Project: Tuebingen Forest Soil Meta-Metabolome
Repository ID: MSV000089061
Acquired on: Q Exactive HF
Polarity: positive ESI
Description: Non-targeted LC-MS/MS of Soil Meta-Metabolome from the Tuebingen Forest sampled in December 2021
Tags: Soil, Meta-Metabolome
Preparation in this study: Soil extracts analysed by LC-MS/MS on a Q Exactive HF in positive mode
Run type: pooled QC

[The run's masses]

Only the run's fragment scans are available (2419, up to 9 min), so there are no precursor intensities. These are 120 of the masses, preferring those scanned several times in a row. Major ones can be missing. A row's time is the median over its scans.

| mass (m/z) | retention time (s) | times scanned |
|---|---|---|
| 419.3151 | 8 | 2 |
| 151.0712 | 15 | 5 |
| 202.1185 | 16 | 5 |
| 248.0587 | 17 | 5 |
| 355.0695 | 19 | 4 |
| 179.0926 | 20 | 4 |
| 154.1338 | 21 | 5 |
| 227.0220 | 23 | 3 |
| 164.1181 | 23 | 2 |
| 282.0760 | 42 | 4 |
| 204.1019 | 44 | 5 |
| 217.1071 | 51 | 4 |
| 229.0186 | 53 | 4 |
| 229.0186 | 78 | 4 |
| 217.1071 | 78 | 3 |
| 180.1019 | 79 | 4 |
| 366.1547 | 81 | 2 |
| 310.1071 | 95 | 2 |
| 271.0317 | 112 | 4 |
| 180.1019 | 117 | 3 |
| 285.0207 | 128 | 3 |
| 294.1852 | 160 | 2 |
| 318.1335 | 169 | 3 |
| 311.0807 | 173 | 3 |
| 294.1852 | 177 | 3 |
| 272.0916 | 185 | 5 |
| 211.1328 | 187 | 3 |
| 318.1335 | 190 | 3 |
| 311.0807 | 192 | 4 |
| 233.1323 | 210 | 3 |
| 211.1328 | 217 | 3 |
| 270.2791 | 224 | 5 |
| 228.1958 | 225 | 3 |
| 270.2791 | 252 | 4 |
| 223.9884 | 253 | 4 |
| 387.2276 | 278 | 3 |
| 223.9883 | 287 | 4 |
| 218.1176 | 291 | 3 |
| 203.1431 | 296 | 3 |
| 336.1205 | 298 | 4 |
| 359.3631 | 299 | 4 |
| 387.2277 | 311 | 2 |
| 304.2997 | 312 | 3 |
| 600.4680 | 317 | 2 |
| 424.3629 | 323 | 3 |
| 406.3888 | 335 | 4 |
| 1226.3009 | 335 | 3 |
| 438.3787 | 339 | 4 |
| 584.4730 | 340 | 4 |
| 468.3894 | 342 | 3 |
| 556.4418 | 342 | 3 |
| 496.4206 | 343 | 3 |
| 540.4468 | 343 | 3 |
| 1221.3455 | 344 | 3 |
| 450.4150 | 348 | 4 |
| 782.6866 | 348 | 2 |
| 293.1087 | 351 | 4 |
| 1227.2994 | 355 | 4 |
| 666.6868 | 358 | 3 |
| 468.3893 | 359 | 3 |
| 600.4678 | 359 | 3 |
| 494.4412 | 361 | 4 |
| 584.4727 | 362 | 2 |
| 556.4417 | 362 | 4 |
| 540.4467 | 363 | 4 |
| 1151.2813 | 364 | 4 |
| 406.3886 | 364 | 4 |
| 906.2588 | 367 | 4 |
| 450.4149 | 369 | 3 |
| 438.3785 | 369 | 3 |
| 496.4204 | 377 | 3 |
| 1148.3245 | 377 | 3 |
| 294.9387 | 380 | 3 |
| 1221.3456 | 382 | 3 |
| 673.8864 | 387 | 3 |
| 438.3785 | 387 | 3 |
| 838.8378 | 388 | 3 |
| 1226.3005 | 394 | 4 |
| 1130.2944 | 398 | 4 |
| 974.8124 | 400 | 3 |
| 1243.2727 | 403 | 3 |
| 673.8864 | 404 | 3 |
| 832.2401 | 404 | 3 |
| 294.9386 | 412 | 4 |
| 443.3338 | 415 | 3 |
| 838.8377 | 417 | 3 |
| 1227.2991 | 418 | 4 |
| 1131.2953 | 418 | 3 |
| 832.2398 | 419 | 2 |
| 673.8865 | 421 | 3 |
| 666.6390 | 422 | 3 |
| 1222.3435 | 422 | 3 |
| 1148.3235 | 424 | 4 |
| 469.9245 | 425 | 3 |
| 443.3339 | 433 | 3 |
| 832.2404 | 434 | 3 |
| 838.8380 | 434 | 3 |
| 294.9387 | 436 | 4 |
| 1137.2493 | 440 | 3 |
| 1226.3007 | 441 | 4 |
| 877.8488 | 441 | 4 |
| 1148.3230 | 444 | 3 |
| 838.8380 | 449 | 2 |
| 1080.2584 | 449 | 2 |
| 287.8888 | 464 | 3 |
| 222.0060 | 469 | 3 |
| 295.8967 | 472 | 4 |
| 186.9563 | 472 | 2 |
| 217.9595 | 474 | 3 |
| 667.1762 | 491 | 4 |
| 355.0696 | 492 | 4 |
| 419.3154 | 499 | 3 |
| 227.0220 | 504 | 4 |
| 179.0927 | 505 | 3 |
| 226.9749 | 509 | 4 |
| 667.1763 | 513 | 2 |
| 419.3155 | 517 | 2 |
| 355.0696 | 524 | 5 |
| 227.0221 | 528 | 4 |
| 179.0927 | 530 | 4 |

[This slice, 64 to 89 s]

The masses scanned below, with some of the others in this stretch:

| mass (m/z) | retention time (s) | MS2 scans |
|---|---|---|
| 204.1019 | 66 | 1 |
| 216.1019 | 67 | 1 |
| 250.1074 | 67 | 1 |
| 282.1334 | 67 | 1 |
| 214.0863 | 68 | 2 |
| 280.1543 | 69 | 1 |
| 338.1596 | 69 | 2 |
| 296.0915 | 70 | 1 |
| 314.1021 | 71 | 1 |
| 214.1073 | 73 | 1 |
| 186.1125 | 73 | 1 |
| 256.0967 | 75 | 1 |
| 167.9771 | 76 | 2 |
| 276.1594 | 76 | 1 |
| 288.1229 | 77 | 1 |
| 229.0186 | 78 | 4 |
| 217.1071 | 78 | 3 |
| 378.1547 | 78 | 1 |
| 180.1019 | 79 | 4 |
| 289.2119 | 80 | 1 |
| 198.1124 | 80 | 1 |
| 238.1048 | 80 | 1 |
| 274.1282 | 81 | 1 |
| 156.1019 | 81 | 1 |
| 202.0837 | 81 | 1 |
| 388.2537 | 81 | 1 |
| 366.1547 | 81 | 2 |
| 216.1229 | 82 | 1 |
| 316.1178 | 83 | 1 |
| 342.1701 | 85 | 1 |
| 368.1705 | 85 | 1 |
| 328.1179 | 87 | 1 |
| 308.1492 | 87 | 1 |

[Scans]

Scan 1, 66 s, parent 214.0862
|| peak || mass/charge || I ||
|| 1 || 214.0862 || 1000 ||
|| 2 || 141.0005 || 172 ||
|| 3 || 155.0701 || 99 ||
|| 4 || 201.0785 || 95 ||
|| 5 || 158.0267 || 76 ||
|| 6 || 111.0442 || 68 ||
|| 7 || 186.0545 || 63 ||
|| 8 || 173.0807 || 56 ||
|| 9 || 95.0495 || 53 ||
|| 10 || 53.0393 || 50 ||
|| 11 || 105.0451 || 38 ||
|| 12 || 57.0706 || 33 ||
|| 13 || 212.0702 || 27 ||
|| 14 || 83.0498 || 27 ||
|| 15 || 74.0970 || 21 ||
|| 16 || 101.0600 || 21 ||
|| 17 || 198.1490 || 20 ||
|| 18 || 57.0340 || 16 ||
Losses from the precursor: C2H4 to 186.0545. Low-mass fragments fit 105.0451 C6H5N2+, 95.0495 C6H7O+, 83.0498 C5H7O+, 74.0970 C4H12N+, 57.0340 C3H5O+. No confident formula. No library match.

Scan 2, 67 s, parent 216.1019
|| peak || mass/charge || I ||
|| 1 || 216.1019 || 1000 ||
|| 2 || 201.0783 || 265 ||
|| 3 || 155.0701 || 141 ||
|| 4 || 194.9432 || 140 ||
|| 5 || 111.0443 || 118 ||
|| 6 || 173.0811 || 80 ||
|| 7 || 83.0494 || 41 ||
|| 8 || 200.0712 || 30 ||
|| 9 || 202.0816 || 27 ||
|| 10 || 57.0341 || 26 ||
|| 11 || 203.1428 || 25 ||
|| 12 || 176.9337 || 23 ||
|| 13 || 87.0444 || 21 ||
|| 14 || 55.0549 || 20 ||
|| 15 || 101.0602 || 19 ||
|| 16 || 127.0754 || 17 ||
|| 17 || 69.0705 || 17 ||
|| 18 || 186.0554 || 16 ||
Likely formula C13H13NO2 ([M+H]+, ion C13H14NO2+).
Peak formulas, by exact mass: m/z 55.0549 C4H7+; m/z 57.0341 C3H5O+; m/z 69.0705 C5H9+; m/z 83.0494 C5H7O+; m/z 87.0444 C4H7O2+; m/z 101.0602 C5H9O2+; m/z 111.0443 C6H7O2+; m/z 127.0754 C7H11O2+ (C6H3N lost); m/z 186.0554 C11H8NO2+ (C2H6 lost); m/z 200.0712 C12H10NO2+ (CH4 lost); m/z 201.0783 C12H11NO2+•; m/z 216.1019 C13H14NO2+ precursor

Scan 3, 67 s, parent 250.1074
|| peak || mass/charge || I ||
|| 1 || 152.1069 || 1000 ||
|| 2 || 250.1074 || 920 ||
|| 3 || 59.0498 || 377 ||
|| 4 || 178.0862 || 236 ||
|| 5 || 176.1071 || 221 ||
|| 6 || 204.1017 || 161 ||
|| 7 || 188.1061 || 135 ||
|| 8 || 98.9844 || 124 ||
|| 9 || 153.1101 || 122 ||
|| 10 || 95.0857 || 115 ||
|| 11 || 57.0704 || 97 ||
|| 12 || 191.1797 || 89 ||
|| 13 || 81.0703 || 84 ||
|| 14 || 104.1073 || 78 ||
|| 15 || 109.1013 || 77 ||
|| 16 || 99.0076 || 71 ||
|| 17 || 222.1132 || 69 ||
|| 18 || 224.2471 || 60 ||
Likely formula C13H15NO4 ([M+H]+, ion C13H16NO4+).
Candidates for C13H15NO4 [M+H]+, with the chance of each: O=C(O)C1C2C=CC3(O2)C1C(=O)N1CCCCC13 (in silico), p=0.11; none of these, p=0.89
Peak formulas, by exact mass: m/z 57.0704 C4H9+; m/z 59.0498 C3H7O+; m/z 81.0703 C6H9+; m/z 95.0857 C7H11+; m/z 99.0076 C4H3O3+; m/z 109.1013 C8H13+; m/z 152.1069 C9H14NO+ (C4H2O3 lost); m/z 176.1071 C11H14NO+ (C2H2O3 lost); m/z 178.0862 C10H12NO2+ (C3H4O2 lost); m/z 204.1017 C12H14NO2+ (CH2O2 lost); m/z 222.1132 C12H16NO3+ (CO lost); m/z 250.1074 C13H16NO4+ precursor

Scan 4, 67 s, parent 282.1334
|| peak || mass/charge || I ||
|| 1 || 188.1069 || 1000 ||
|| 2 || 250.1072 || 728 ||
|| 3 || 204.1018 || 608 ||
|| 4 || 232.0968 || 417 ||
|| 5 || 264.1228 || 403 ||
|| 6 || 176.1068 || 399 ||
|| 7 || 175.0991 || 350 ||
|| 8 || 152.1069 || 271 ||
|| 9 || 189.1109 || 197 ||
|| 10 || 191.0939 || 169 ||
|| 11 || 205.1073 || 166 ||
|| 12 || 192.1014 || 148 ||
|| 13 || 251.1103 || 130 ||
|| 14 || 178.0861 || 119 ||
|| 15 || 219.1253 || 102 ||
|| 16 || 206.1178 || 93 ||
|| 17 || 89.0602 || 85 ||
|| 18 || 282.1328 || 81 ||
Likely formula C14H19NO5 ([M+H]+, ion C14H20NO5+).
Peak formulas, by exact mass: m/z 89.0602 C4H9O2+; m/z 152.1069 C9H14NO+; m/z 175.0991 C11H13NO+•; m/z 176.1068 C11H14NO+; m/z 178.0861 C10H12NO2+; m/z 188.1069 C12H14NO+ (C2H6O4 lost); m/z 191.0939 C11H13NO2+•; m/z 204.1018 C12H14NO2+ (C2H6O3 lost); m/z 206.1178 C12H16NO2+ (C2H4O3 lost); m/z 219.1253 C13H17NO2+•; m/z 232.0968 C13H14NO3+; m/z 250.1072 C13H16NO4+ (CH4O lost); m/z 264.1228 C14H18NO4+ (H2O lost); m/z 282.1328 C14H20NO5+ precursor

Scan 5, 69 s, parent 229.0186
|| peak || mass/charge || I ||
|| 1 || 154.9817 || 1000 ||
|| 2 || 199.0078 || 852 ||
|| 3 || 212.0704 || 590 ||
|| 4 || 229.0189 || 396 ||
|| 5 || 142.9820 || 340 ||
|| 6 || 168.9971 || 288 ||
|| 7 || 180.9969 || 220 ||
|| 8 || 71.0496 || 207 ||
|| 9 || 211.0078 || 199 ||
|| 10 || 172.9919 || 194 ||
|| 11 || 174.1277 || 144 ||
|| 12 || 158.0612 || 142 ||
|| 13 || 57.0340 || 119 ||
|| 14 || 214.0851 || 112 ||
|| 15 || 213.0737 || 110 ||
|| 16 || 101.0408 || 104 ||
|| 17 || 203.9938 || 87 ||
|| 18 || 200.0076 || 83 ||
Losses from the precursor: H2O to 211.0078, CH2O to 199.0078, C2H4O2 to 168.9971. Low-mass fragments fit 71.0496 C4H7O+, 57.0340 C3H5O+. No confident formula. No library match.

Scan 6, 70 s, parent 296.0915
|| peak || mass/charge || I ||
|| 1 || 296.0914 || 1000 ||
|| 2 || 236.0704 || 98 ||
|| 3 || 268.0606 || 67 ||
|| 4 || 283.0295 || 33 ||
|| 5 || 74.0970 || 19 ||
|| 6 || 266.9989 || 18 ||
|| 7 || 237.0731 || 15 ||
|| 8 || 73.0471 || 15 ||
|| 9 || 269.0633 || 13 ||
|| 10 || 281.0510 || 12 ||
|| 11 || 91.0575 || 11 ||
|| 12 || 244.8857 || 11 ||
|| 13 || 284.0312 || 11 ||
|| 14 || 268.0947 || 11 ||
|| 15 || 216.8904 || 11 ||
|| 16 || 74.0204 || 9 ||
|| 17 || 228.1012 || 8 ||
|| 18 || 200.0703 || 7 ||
Likely formula C17H13NO4 ([M+H]+, ion C17H14NO4+).

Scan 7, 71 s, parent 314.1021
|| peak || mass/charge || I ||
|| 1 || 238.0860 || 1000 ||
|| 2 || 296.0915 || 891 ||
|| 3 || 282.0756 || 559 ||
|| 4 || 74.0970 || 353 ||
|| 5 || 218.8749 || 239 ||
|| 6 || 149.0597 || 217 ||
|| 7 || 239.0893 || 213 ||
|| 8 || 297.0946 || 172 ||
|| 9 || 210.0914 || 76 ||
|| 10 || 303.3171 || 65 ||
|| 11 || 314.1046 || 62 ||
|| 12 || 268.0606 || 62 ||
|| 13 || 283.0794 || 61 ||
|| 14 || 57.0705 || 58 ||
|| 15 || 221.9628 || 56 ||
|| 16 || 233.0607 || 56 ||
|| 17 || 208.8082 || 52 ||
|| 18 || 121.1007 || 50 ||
Likely formula C17H15NO5 ([M+H]+, ion C17H16NO5+).

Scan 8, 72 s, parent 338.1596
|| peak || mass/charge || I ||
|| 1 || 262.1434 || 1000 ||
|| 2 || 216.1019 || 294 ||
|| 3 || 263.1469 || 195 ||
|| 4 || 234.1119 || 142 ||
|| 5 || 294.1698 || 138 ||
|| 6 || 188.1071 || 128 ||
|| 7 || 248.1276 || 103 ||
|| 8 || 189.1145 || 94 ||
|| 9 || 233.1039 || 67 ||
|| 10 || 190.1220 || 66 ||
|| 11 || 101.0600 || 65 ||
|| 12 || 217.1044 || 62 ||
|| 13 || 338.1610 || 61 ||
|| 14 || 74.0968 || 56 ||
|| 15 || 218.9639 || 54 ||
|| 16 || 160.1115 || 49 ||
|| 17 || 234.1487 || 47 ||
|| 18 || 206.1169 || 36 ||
Best ion formula, uncertain: C17H24NO6+.

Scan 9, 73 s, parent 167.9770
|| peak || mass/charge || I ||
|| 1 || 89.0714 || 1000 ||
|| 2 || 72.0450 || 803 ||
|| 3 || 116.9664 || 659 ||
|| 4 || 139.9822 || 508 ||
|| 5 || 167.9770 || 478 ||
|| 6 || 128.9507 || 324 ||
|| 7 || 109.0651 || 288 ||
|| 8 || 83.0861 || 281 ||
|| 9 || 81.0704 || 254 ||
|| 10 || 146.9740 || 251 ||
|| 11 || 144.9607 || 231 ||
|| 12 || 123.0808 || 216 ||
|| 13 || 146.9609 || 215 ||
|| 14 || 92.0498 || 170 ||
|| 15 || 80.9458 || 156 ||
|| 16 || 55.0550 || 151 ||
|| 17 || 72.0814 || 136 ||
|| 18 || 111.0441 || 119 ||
Losses from the precursor: CO to 139.9822. No confident formula. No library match.

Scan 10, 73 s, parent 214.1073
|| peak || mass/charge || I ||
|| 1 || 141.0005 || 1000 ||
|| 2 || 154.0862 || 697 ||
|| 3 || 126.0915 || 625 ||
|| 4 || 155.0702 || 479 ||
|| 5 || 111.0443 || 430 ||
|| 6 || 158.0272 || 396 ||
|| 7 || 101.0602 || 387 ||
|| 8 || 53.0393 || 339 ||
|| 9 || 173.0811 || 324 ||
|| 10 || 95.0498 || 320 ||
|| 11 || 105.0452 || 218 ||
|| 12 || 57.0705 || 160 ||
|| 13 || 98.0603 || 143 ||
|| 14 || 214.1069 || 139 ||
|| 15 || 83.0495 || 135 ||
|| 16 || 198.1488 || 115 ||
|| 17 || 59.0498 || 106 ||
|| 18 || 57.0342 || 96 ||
Ion formula C10H16NO4+; adduct and structure open.
Peak formulas, by exact mass: m/z 53.0393 C4H5+; m/z 57.0342 C3H5O+; m/z 57.0705 C4H9+; m/z 59.0498 C3H7O+; m/z 83.0495 C5H7O+; m/z 95.0498 C6H7O+; m/z 98.0603 C5H8NO+; m/z 101.0602 C5H9O2+; m/z 111.0443 C6H7O2+; m/z 126.0915 C7H12NO+ (C3H4O3 lost); m/z 154.0862 C8H12NO2+ (C2H4O2 lost); m/z 155.0702 C8H11O3+ (C2H5NO lost); m/z 173.0811 C8H13O4+ (C2H3N lost); m/z 214.1069 C10H16NO4+ precursor

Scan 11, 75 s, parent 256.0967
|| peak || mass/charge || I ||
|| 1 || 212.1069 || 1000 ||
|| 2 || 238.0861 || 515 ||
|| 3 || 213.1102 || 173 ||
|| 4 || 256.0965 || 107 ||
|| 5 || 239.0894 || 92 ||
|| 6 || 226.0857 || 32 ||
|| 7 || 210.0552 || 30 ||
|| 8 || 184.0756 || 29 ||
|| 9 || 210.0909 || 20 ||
Likely formula C15H13NO3 ([M+H]+, ion C15H14NO3+).
Peak formulas, by exact mass: m/z 212.1069 C14H14NO+ (CO2 lost); m/z 238.0861 C15H12NO2+ (H2O lost); m/z 256.0965 C15H14NO3+ precursor

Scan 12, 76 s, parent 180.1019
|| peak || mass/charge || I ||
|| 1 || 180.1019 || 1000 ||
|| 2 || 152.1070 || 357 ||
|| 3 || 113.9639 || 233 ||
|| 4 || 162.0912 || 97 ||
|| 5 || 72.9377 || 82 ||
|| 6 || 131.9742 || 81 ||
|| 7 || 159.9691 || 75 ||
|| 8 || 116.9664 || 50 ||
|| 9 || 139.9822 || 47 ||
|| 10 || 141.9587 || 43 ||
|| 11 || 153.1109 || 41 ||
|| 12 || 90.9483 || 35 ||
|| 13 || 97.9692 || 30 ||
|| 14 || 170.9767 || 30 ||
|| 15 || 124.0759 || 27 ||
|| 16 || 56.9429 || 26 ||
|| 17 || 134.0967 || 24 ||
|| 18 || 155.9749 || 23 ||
Likely formula C10H13NO2 ([M+H]+, ion C10H14NO2+).

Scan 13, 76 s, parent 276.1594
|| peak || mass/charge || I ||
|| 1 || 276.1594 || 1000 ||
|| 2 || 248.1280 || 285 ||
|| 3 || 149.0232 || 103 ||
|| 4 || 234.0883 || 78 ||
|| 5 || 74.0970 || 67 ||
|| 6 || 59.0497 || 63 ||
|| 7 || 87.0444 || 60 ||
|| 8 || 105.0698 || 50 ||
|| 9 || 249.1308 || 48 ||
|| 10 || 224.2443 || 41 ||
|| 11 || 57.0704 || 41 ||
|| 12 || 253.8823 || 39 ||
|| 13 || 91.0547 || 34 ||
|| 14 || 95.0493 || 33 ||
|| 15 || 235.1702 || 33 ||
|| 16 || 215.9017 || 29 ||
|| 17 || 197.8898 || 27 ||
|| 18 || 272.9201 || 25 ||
Likely formula C16H21NO3 ([M+H]+, ion C16H22NO3+).
Peak formulas, by exact mass: m/z 57.0704 C4H9+; m/z 59.0497 C3H7O+; m/z 74.0970 C4H12N+; m/z 87.0444 C4H7O2+; m/z 91.0547 C7H7+; m/z 95.0493 C6H7O+; m/z 105.0698 C8H9+; m/z 149.0232 C8H5O3+; m/z 248.1280 C14H18NO3+ (C2H4 lost); m/z 276.1594 C16H22NO3+ precursor

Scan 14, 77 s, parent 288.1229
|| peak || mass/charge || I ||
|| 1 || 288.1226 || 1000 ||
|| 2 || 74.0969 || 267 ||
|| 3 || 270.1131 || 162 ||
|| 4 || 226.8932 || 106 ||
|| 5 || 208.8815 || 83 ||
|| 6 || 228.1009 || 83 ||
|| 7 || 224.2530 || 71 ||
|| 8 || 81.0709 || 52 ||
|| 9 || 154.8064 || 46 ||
Likely formula C16H17NO4 ([M+H]+, ion C16H18NO4+).
Candidates for C16H17NO4 [M+H]+, with the chance of each: Noroxymorphone, O=C1CCC2(O)C3Cc4ccc(O)c5c4C2(CCN3)C1O5, p=0.49; Hamayne, OC1C=CC23c4cc5c(cc4CN(CC2O)C3C1)OCO5, p=0.06; O=C1CCC2(O)C3Cc4c(cc(O)c5c4O5)C2(CCN3)C1, p=0.06; none of these, p=0.39
Peak formulas, by exact mass: m/z 74.0969 C4H12N+; m/z 81.0709 C6H9+; m/z 270.1131 C16H16NO3+ (H2O lost); m/z 288.1226 C16H18NO4+ precursor

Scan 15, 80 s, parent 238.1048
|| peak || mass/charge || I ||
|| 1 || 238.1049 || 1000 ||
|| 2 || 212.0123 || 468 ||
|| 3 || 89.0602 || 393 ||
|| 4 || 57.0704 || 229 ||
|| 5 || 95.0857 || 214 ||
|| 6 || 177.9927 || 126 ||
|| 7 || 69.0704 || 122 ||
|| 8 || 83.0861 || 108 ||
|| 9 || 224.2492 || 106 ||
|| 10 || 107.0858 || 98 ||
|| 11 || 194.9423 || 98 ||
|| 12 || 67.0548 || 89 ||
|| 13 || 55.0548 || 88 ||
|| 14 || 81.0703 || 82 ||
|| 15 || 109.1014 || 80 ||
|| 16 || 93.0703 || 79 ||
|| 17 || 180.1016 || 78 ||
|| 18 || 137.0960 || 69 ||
Low-mass fragments fit 137.0960 C9H13O+, 109.1014 C8H13+, 107.0858 C8H11+, 95.0857 C7H11+, 93.0703 C7H9+, 89.0602 C4H9O2+, 83.0861 C6H11+, 81.0703 C6H9+, 69.0704 C5H9+, 67.0548 C5H7+, 57.0704 C4H9+, 55.0548 C4H7+. Possible markers: 89.0602 (polyethylene glycol unit). No confident formula. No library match.

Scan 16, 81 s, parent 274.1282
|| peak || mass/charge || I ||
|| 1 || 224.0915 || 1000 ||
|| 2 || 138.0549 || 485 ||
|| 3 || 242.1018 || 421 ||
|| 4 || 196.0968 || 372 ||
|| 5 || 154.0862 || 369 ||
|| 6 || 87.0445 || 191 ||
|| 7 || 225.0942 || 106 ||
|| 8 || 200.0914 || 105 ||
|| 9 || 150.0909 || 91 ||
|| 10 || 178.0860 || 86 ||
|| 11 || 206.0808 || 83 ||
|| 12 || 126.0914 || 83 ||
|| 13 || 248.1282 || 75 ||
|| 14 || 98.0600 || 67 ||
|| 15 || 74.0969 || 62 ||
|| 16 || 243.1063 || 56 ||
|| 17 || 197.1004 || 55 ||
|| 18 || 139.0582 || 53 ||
Likely formula C12H19NO6 ([M+H]+, ion C12H20NO6+). Class: Carboxylic acids and derivatives.
Peak formulas, by exact mass: m/z 74.0969 C4H12N+; m/z 87.0445 C4H7O2+; m/z 98.0600 C5H8NO+; m/z 126.0914 C7H12NO+; m/z 138.0549 C7H8NO2+; m/z 150.0909 C9H12NO+; m/z 154.0862 C8H12NO2+; m/z 178.0860 C10H12NO2+; m/z 196.0968 C10H14NO3+ (C2H6O3 lost); m/z 200.0914 C9H14NO4+ (C3H6O2 lost); m/z 206.0808 C11H12NO3+; m/z 224.0915 C11H14NO4+

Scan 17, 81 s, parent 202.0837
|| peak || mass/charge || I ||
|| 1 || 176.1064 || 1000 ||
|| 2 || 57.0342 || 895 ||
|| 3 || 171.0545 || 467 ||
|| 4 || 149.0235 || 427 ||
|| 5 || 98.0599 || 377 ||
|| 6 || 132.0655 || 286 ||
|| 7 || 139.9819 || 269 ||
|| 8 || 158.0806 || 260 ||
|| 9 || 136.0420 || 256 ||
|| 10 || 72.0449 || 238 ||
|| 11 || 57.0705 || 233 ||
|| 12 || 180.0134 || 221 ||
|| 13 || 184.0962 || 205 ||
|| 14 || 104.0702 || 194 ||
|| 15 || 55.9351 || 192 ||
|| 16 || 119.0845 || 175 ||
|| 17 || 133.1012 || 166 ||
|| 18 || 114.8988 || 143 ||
Comes out with scan 12, and together they fit one molecule, C10H13NO2, as [M+H]+ there and [M+Na]+ here. That would make the ion C10H13NNaO2+.

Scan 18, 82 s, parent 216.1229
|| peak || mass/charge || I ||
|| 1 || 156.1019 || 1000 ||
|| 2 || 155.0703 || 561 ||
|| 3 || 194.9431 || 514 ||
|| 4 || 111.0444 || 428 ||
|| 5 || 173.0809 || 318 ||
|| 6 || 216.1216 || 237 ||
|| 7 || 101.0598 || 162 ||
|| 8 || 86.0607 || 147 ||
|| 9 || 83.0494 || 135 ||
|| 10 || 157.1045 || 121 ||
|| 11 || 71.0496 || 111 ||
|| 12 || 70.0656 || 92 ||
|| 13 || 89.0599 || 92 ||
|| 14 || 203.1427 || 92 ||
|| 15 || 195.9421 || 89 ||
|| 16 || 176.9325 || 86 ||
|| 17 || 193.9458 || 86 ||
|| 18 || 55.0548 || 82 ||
Ion formula C10H18NO4+; adduct and structure open. Another ion of the same compound would help confirm this.
Peak formulas, by exact mass: m/z 55.0548 C4H7+; m/z 70.0656 C4H8N+; m/z 71.0496 C4H7O+; m/z 83.0494 C5H7O+; m/z 86.0607 C4H8NO+; m/z 89.0599 C4H9O2+; m/z 101.0598 C5H9O2+; m/z 111.0444 C6H7O2+; m/z 155.0703 C8H11O3+ (C2H7NO lost); m/z 156.1019 C8H14NO2+ (C2H4O2 lost); m/z 173.0809 C8H13O4+ (C2H5N lost); m/z 216.1216 C10H18NO4+ precursor

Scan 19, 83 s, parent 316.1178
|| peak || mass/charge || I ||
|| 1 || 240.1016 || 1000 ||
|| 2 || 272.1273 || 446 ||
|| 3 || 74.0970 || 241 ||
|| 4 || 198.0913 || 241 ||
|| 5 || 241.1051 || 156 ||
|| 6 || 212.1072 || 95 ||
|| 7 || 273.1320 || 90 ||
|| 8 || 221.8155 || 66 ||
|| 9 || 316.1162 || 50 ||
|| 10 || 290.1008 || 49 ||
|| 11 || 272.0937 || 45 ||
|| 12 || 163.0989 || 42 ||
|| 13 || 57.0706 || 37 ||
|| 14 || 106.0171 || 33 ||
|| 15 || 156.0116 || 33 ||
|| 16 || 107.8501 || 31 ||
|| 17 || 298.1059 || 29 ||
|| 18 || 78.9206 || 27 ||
Best ion formula, uncertain: C17H18NO5+.
Peak formulas, by exact mass: m/z 198.0913 C13H12NO+; m/z 212.1072 C14H14NO+; m/z 240.1016 C15H14NO2+ (C2H4O3 lost); m/z 316.1162 C17H18NO5+ precursor

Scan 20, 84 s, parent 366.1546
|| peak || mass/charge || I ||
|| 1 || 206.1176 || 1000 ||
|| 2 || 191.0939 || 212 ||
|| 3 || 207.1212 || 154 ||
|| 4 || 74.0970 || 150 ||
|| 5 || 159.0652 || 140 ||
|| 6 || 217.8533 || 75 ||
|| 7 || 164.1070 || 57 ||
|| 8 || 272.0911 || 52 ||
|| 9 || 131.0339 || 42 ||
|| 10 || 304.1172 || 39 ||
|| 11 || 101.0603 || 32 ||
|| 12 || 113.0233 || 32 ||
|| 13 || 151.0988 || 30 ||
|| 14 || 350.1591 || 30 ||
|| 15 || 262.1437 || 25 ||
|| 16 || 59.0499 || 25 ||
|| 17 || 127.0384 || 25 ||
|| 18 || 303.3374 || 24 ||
Best ion formula, uncertain: C18H24NO7+.
Peak formulas, by exact mass: m/z 74.0970 C4H12N+; m/z 131.0339 C5H7O4+; m/z 159.0652 C7H11O4+; m/z 164.1070 C10H14NO+; m/z 191.0939 C11H13NO2+•; m/z 206.1176 C12H16NO2+

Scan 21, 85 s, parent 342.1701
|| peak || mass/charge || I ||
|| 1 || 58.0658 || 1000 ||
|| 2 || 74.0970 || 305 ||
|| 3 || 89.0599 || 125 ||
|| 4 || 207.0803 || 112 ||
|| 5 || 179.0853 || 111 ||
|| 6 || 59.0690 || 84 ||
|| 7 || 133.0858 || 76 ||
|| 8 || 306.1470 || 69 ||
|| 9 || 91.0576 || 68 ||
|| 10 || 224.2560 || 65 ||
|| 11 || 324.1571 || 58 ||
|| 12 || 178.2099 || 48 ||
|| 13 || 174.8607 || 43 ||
Ion formula C20H24NO4+; adduct and structure open.
Peak formulas, by exact mass: m/z 58.0658 C3H8N+; m/z 74.0970 C4H12N+; m/z 179.0853 C14H11+; m/z 207.0803 C15H11O+

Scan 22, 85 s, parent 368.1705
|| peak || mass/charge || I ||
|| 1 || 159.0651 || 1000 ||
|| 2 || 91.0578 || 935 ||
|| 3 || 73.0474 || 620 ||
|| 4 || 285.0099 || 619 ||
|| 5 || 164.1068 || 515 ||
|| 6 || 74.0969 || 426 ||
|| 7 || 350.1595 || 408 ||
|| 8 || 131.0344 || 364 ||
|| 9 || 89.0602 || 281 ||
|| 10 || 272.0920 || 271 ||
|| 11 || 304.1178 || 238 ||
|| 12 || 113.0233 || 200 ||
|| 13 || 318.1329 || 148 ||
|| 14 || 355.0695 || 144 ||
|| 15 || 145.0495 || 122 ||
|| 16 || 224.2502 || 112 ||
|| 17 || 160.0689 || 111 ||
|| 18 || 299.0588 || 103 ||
Best ion formula, uncertain: C18H26NO7+.
Peak formulas, by exact mass: m/z 74.0969 C4H12N+; m/z 89.0602 C4H9O2+; m/z 113.0233 C5H5O3+; m/z 131.0344 C5H7O4+; m/z 145.0495 C6H9O4+; m/z 159.0651 C7H11O4+; m/z 164.1068 C10H14NO+; m/z 272.0920 C15H14NO4+; m/z 304.1178 C16H18NO5+

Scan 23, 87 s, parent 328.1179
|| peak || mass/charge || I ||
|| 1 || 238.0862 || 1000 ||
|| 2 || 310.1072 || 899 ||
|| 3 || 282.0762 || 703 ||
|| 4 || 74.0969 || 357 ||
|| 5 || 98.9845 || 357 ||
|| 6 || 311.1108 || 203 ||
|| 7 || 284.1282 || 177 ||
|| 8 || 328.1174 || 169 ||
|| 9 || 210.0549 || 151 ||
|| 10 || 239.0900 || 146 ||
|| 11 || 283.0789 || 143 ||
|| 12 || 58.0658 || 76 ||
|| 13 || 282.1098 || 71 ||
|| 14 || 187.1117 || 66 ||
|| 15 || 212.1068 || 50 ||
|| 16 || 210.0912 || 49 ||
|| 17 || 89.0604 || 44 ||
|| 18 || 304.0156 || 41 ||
Likely formula C18H17NO5 ([M+H]+, ion C18H18NO5+).

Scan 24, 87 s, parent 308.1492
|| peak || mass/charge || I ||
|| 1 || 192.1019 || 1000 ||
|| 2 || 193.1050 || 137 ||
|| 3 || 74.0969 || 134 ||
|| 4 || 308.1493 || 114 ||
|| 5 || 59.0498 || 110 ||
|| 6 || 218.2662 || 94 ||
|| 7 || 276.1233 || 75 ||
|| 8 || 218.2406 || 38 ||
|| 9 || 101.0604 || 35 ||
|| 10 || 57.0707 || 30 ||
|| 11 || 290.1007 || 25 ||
Likely formula C16H21NO5 ([M+H]+, ion C16H22NO5+).
Peak formulas, by exact mass: m/z 59.0498 C3H7O+; m/z 74.0969 C4H12N+; m/z 192.1019 C11H14NO2+; m/z 276.1233 C15H18NO4+ (CH4O lost); m/z 308.1493 C16H22NO5+ precursor

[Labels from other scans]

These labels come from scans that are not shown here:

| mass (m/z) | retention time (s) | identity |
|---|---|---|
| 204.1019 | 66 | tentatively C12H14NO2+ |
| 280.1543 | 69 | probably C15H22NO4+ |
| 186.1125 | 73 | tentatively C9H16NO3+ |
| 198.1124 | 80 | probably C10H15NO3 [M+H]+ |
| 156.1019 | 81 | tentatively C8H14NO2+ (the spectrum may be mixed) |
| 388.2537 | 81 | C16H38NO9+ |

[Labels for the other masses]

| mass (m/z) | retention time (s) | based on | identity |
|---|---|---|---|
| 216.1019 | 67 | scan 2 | probably C13H13NO2 [M+H]+ |
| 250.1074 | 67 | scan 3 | probably C13H15NO4 [M+H]+ |
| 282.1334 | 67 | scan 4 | probably C14H19NO5 [M+H]+ |
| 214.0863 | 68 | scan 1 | unlabelled |
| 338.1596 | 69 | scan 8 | tentatively C17H24NO6+ |
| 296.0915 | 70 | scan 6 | probably C17H13NO4 [M+H]+ |
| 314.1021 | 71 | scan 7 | probably C17H15NO5 [M+H]+ |
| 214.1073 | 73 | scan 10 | C10H16NO4+ |
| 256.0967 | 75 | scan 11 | probably C15H13NO3 [M+H]+ |
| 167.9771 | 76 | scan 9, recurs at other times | unlabelled (perhaps background, or a peak's tail) |
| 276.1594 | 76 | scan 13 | probably C16H21NO3 [M+H]+ |
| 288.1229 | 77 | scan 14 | probably C16H17NO4 [M+H]+ |
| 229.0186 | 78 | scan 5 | unlabelled |
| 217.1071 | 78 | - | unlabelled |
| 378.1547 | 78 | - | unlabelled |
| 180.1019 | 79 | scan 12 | probably C10H13NO2 [M+H]+ |
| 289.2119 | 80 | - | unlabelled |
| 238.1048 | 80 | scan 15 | unlabelled |
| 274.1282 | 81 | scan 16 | probably C12H19NO6 [M+H]+ |
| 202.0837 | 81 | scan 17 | probably C10H13NNaO2+ |
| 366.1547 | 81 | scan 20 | tentatively C18H24NO7+ |
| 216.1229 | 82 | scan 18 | probably C10H18NO4+ |
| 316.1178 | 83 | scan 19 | tentatively C17H18NO5+ |
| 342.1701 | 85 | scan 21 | C20H24NO4+ |
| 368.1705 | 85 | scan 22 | tentatively C18H26NO7+ |
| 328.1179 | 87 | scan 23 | probably C18H17NO5 [M+H]+ |
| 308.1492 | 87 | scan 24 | probably C16H21NO5 [M+H]+ |